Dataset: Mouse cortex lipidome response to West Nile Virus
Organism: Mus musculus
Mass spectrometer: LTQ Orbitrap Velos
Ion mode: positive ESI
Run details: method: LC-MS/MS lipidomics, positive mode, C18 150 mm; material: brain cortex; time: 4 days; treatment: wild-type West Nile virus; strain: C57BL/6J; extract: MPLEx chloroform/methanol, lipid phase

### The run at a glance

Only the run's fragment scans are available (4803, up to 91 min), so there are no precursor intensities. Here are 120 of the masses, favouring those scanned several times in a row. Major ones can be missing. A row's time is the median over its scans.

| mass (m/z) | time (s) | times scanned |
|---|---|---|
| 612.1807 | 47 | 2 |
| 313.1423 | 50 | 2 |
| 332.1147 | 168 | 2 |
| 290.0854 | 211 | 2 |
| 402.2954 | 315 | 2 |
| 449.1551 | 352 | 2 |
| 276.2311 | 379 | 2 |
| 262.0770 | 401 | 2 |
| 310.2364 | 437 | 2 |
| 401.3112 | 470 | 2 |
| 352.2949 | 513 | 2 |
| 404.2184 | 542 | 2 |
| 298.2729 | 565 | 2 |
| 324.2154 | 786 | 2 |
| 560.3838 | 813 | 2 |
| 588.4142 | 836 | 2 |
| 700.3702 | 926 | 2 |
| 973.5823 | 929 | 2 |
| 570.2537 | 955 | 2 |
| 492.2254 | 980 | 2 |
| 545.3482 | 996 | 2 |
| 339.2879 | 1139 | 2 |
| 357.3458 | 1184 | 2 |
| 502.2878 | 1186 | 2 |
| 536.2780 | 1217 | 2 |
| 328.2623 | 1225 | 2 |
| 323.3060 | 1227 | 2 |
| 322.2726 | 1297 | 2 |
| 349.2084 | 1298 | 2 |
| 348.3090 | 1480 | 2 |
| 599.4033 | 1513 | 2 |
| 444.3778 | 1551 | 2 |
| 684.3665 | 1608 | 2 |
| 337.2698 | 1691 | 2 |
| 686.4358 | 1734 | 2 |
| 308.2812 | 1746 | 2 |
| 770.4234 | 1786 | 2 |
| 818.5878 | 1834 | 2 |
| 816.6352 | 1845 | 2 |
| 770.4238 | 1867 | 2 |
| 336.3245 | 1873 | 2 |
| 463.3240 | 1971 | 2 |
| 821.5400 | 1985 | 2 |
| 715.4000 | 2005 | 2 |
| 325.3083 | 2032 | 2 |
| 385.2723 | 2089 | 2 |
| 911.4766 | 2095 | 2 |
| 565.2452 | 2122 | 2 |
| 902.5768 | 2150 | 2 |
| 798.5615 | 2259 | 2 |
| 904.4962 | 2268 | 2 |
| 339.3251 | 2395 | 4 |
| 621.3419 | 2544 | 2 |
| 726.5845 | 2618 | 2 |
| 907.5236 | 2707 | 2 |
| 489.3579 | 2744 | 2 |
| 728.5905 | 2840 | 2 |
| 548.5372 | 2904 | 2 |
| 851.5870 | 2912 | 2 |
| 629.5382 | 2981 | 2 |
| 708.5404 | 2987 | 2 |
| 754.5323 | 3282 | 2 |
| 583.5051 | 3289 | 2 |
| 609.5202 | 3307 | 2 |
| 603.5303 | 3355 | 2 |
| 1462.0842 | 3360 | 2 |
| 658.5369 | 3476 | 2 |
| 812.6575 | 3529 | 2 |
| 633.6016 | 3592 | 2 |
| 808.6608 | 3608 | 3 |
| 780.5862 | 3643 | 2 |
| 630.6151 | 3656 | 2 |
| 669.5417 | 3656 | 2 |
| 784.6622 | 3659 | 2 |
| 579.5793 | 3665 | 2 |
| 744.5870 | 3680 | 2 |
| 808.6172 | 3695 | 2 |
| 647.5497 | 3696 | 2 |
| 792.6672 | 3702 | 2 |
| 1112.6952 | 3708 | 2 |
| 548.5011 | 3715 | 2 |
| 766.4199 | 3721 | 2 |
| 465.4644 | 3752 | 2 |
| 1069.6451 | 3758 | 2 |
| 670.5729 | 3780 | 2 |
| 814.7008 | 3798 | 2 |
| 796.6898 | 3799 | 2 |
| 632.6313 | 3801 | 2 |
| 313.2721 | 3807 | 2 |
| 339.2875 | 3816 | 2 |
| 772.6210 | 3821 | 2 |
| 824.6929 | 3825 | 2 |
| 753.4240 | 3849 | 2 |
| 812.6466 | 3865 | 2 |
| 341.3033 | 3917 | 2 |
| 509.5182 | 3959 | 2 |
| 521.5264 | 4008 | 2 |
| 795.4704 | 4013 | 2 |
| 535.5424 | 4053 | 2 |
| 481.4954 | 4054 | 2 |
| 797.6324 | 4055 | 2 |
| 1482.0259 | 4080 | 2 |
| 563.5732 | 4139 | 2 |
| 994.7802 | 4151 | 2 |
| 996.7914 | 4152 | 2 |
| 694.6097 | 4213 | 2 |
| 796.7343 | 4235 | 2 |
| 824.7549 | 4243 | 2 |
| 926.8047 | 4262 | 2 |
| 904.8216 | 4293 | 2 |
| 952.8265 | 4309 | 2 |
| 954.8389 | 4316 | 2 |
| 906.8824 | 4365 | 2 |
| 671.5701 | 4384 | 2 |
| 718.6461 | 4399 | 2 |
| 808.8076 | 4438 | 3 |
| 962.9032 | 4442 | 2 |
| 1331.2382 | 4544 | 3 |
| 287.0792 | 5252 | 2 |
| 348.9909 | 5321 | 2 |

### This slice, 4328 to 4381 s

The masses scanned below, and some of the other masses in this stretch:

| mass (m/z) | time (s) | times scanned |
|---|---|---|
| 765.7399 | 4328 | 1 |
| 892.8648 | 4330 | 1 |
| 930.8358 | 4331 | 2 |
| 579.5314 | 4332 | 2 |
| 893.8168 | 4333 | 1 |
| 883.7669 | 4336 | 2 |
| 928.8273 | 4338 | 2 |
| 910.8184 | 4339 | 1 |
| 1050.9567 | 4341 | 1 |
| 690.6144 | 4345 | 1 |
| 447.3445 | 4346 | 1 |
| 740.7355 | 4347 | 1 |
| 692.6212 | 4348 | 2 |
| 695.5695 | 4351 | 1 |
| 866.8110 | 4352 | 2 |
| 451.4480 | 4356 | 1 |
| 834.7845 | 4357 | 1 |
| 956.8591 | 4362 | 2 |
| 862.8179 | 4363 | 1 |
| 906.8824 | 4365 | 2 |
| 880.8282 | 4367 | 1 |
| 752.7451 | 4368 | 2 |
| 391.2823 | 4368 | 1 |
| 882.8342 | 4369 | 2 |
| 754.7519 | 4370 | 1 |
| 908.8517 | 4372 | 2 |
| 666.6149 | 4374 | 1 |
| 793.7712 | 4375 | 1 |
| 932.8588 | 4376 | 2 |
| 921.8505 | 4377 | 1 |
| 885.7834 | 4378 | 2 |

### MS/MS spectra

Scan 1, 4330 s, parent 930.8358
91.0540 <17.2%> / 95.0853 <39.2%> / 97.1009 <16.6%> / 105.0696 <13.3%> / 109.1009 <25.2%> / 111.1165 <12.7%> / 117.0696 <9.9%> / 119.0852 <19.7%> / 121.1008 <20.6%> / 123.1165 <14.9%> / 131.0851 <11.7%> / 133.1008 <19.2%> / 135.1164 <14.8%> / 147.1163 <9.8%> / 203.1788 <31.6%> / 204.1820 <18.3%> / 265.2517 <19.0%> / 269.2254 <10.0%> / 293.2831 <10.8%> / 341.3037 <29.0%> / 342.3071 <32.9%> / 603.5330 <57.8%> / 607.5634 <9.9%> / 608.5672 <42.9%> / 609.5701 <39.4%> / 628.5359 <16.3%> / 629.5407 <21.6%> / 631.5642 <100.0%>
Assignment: Ion formula probably C59H110NO6+. The selected precursor is its M+2 isotope peak. (p = 0.71)

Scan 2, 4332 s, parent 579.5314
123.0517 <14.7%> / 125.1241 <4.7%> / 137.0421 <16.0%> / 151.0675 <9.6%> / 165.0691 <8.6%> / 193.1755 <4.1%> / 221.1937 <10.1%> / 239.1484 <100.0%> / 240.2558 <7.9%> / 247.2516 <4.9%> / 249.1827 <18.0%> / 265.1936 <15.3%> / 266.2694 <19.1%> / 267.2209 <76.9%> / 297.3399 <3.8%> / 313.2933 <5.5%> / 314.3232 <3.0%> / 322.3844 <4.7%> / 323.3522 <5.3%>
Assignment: Ion formula C37H71O4+; adduct and structure open. A better scan would help confirm this.

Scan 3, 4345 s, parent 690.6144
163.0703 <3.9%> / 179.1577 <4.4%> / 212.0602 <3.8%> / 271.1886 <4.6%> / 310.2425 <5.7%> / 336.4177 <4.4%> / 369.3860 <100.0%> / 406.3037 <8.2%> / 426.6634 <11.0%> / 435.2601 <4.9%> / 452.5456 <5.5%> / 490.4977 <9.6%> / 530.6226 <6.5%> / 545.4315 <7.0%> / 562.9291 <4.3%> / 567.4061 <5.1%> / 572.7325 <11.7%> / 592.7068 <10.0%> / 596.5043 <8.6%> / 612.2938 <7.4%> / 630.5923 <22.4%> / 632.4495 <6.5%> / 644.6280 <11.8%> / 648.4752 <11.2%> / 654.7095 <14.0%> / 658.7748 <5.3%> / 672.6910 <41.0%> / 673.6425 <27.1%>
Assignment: Ion formula probably C47H80NO2+. A better scan would help confirm this.

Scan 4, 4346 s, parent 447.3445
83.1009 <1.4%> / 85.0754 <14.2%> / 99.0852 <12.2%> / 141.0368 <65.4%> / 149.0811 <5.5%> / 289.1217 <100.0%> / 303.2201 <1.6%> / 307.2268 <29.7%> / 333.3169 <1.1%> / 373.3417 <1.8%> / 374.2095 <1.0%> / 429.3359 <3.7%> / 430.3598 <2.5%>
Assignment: Ion formula probably C28H47O4+. Some main peaks are unassigned, so the spectrum may be mixed.

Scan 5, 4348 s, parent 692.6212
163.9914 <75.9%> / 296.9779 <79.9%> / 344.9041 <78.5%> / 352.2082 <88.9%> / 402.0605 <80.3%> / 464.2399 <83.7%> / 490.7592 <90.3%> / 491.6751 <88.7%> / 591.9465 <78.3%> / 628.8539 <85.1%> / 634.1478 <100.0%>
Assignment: Ion formula probably C47H80NO2+. The selected precursor is its M+2 isotope peak.

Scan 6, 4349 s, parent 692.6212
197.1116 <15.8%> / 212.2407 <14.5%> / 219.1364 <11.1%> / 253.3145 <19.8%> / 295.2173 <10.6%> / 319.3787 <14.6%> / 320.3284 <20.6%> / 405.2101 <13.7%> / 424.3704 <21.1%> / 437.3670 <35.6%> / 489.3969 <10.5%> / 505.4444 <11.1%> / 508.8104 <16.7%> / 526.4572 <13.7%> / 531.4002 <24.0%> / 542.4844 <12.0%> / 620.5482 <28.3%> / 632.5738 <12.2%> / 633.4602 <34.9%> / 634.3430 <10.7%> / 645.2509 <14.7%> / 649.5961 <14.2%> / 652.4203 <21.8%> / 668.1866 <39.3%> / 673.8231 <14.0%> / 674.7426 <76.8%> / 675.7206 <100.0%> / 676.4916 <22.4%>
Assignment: Ion formula probably C47H80NO2+. The selected precursor is its M+2 isotope peak.

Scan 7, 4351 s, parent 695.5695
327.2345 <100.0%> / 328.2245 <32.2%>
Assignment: Ion formula C47H76NaO2+; adduct and structure open. A better scan would help confirm this.

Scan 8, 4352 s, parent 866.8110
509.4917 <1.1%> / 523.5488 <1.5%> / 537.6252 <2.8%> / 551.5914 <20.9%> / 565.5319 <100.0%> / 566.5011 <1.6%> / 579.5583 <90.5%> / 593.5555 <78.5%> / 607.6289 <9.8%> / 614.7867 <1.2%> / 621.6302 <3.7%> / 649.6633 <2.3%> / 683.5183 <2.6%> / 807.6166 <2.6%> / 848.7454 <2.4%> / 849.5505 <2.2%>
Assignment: Ion formula probably C54H108NO6+.

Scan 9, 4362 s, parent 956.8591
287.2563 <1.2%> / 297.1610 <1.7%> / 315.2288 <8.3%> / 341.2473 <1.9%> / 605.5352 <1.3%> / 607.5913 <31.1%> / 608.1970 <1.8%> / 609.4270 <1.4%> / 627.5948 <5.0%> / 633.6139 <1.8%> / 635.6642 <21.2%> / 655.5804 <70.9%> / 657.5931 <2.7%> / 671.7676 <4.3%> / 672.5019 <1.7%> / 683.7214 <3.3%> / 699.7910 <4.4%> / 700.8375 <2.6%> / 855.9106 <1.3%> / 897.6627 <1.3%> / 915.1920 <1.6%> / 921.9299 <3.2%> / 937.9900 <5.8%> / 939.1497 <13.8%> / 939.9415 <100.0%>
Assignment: Ion formula probably C61H114NO6+.

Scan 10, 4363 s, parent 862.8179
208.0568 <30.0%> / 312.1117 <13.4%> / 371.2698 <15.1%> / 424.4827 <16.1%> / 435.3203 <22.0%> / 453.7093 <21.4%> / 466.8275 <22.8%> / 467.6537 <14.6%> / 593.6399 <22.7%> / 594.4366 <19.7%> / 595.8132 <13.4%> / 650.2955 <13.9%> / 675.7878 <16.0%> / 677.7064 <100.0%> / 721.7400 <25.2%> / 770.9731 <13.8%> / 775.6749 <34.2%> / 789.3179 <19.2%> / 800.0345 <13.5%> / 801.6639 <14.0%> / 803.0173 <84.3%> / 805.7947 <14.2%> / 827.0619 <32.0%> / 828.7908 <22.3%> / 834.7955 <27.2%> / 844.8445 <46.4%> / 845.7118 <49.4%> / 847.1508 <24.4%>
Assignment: Ion formula probably C55H108NO5+.

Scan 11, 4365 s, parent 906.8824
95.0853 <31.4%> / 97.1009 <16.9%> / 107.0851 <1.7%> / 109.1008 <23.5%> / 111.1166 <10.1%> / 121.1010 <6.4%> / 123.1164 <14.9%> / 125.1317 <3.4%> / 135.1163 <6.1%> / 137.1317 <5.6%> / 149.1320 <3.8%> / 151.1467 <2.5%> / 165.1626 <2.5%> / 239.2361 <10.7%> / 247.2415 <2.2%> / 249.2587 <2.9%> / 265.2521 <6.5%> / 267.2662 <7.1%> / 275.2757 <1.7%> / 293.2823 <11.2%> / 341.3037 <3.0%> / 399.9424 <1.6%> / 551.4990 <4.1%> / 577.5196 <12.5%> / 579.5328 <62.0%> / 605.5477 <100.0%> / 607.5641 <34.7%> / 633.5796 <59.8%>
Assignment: Ion formula probably C58H116NO5+. A better scan would help confirm this. (p = 0.70).
Annotated peaks: 607.5641: C39H75O4+; 579.5328: C37H71O4+; 293.2823: C20H37O+; 265.2521: C18H33O+; 239.2361: C16H31O+; 137.1317: C10H17+; 135.1163: C10H15+; 123.1164: C9H15+; 121.1010: C9H13+; 111.1166: C8H15+; 109.1008: C8H13+; 97.1009: C7H13+; 95.0853: C7H11+

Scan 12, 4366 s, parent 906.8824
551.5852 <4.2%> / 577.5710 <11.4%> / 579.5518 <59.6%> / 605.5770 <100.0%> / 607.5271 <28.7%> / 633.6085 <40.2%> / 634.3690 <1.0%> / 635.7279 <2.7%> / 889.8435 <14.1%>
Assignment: Ion formula probably C58H116NO5+.

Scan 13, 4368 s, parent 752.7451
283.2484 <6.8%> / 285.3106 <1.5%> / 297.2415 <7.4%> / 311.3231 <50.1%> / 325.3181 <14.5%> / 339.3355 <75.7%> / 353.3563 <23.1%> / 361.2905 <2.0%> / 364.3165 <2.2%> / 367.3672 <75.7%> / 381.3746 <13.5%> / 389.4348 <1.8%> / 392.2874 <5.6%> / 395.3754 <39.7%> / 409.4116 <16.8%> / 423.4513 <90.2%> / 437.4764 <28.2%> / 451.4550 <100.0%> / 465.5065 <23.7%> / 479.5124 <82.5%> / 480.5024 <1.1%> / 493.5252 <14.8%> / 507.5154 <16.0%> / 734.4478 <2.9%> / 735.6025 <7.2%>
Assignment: Ion formula probably C48H98NO4+. A better scan would help confirm this. Some main peaks are unassigned, so the spectrum may be mixed.

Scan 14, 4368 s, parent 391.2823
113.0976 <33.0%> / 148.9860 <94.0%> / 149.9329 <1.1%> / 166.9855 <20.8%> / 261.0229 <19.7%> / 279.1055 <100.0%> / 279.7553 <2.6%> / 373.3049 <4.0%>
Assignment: Ion formula probably C24H39O4+. Some main peaks are unassigned, so the spectrum may be mixed.

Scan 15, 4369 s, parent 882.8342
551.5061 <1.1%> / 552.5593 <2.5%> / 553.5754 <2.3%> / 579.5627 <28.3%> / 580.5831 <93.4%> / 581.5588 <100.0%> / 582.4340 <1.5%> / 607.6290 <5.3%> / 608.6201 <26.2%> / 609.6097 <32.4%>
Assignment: Ion formula C55H110NO6+; adduct and structure open. The selected precursor is its M+2 isotope peak.

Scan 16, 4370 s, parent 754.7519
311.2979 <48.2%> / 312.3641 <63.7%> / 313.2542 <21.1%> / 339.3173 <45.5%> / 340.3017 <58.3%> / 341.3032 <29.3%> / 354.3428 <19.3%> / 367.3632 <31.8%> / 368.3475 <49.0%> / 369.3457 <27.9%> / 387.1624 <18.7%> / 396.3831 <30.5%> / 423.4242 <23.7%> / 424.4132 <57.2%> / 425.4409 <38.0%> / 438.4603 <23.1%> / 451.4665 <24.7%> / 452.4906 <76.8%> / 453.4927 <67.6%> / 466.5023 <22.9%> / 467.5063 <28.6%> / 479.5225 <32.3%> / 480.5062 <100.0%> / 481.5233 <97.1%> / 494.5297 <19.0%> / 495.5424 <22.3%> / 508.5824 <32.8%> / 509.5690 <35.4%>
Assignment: Ion formula probably C48H98NO4+. The selected precursor is its M+2 isotope peak.

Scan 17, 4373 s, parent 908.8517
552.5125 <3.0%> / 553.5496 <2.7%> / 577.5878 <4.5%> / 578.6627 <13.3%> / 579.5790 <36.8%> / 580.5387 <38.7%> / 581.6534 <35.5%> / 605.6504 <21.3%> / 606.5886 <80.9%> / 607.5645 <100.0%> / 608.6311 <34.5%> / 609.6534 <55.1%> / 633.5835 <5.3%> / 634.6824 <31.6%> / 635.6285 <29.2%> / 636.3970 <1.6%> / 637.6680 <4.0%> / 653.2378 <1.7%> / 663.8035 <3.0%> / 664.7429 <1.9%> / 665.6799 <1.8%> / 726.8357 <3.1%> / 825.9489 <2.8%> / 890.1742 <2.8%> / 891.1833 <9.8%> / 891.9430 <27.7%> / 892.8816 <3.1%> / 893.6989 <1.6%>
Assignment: Ion formula probably C57H112NO6+. The selected precursor is its M+2 isotope peak. (p = 0.67)

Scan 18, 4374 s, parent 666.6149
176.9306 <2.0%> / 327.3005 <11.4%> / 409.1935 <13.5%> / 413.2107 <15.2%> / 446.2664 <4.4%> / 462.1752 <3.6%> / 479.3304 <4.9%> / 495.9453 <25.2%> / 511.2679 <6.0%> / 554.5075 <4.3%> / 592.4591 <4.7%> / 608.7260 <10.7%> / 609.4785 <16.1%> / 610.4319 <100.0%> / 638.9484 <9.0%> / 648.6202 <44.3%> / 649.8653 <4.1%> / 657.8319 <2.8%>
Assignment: Ion formula probably C45H80NO2+. A better scan would help confirm this.

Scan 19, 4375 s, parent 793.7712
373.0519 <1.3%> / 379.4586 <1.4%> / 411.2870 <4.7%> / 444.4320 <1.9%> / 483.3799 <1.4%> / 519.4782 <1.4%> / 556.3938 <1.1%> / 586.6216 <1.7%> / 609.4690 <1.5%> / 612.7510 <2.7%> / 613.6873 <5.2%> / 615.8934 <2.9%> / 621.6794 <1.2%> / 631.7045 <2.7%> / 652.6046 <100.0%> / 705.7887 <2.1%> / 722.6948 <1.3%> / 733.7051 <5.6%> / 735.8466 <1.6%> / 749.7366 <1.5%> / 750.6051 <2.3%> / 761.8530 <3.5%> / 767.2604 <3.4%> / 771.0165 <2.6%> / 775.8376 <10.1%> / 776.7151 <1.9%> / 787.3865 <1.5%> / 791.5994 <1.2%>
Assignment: Ion formula probably C50H101N2O4+. A better scan would help confirm this. Some main peaks are unassigned, so the spectrum may be mixed.

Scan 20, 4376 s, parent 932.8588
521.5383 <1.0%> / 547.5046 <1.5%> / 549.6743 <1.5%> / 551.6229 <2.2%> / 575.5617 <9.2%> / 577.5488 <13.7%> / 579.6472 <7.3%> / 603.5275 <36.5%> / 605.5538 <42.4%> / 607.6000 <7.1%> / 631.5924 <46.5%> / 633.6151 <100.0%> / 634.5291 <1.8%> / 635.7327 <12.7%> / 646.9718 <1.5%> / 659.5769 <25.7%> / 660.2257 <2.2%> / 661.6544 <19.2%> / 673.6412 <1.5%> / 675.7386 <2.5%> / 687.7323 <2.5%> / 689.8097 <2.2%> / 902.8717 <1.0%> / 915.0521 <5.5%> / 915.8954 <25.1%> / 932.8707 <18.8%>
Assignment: Likely formula C59H110O6 ([M+NH4]+, ion C59H114NO6+).

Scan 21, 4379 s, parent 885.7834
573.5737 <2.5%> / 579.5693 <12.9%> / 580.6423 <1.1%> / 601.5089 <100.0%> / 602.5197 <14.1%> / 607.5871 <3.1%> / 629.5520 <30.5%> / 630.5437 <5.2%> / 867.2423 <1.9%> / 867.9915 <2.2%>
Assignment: Ion formula C55H106NaO6+; adduct and structure open. A better scan would help confirm this.

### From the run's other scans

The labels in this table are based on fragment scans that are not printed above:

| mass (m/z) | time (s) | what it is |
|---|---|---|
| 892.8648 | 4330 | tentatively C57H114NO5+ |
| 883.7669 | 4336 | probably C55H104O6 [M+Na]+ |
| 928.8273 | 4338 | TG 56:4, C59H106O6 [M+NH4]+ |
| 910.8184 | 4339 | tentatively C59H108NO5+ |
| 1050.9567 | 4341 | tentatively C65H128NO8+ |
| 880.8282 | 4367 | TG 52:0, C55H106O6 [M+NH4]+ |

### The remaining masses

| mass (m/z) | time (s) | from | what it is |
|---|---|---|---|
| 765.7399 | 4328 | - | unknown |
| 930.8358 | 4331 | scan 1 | perhaps an isotope peak of C59H110NO6+ |
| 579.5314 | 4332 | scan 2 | probably C37H71O4+ |
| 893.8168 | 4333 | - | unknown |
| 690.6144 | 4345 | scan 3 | tentatively C47H80NO2+ |
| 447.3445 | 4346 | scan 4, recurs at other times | tentatively C28H47O4+ (the spectrum may be mixed) (perhaps background, or a peak's tail) |
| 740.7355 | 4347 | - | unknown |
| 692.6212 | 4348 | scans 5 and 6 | perhaps an isotope peak of C47H80NO2+ |
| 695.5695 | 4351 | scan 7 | probably C47H76NaO2+ |
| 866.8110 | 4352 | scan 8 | tentatively C54H108NO6+ |
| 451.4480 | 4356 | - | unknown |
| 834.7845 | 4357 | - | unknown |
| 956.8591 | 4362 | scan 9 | tentatively C61H114NO6+ |
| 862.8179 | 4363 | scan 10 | tentatively C55H108NO5+ |
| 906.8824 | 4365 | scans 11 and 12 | tentatively C58H116NO5+ |
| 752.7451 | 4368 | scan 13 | tentatively C48H98NO4+ (the spectrum may be mixed) |
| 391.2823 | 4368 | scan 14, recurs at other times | tentatively C24H39O4+ (the spectrum may be mixed) (perhaps background, or a peak's tail) |
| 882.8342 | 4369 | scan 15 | perhaps an isotope peak of C55H110NO6+ |
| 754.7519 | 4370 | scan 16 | perhaps an isotope peak of C48H98NO4+ |
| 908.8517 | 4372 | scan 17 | perhaps an isotope peak of C57H112NO6+ |
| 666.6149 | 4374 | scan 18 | tentatively C45H80NO2+ |
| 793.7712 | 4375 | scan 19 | tentatively C50H101N2O4+ (the spectrum may be mixed) |
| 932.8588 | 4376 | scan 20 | probably C59H110O6 [M+NH4]+ |
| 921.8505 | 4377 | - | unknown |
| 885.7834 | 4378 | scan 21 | probably C55H106NaO6+ |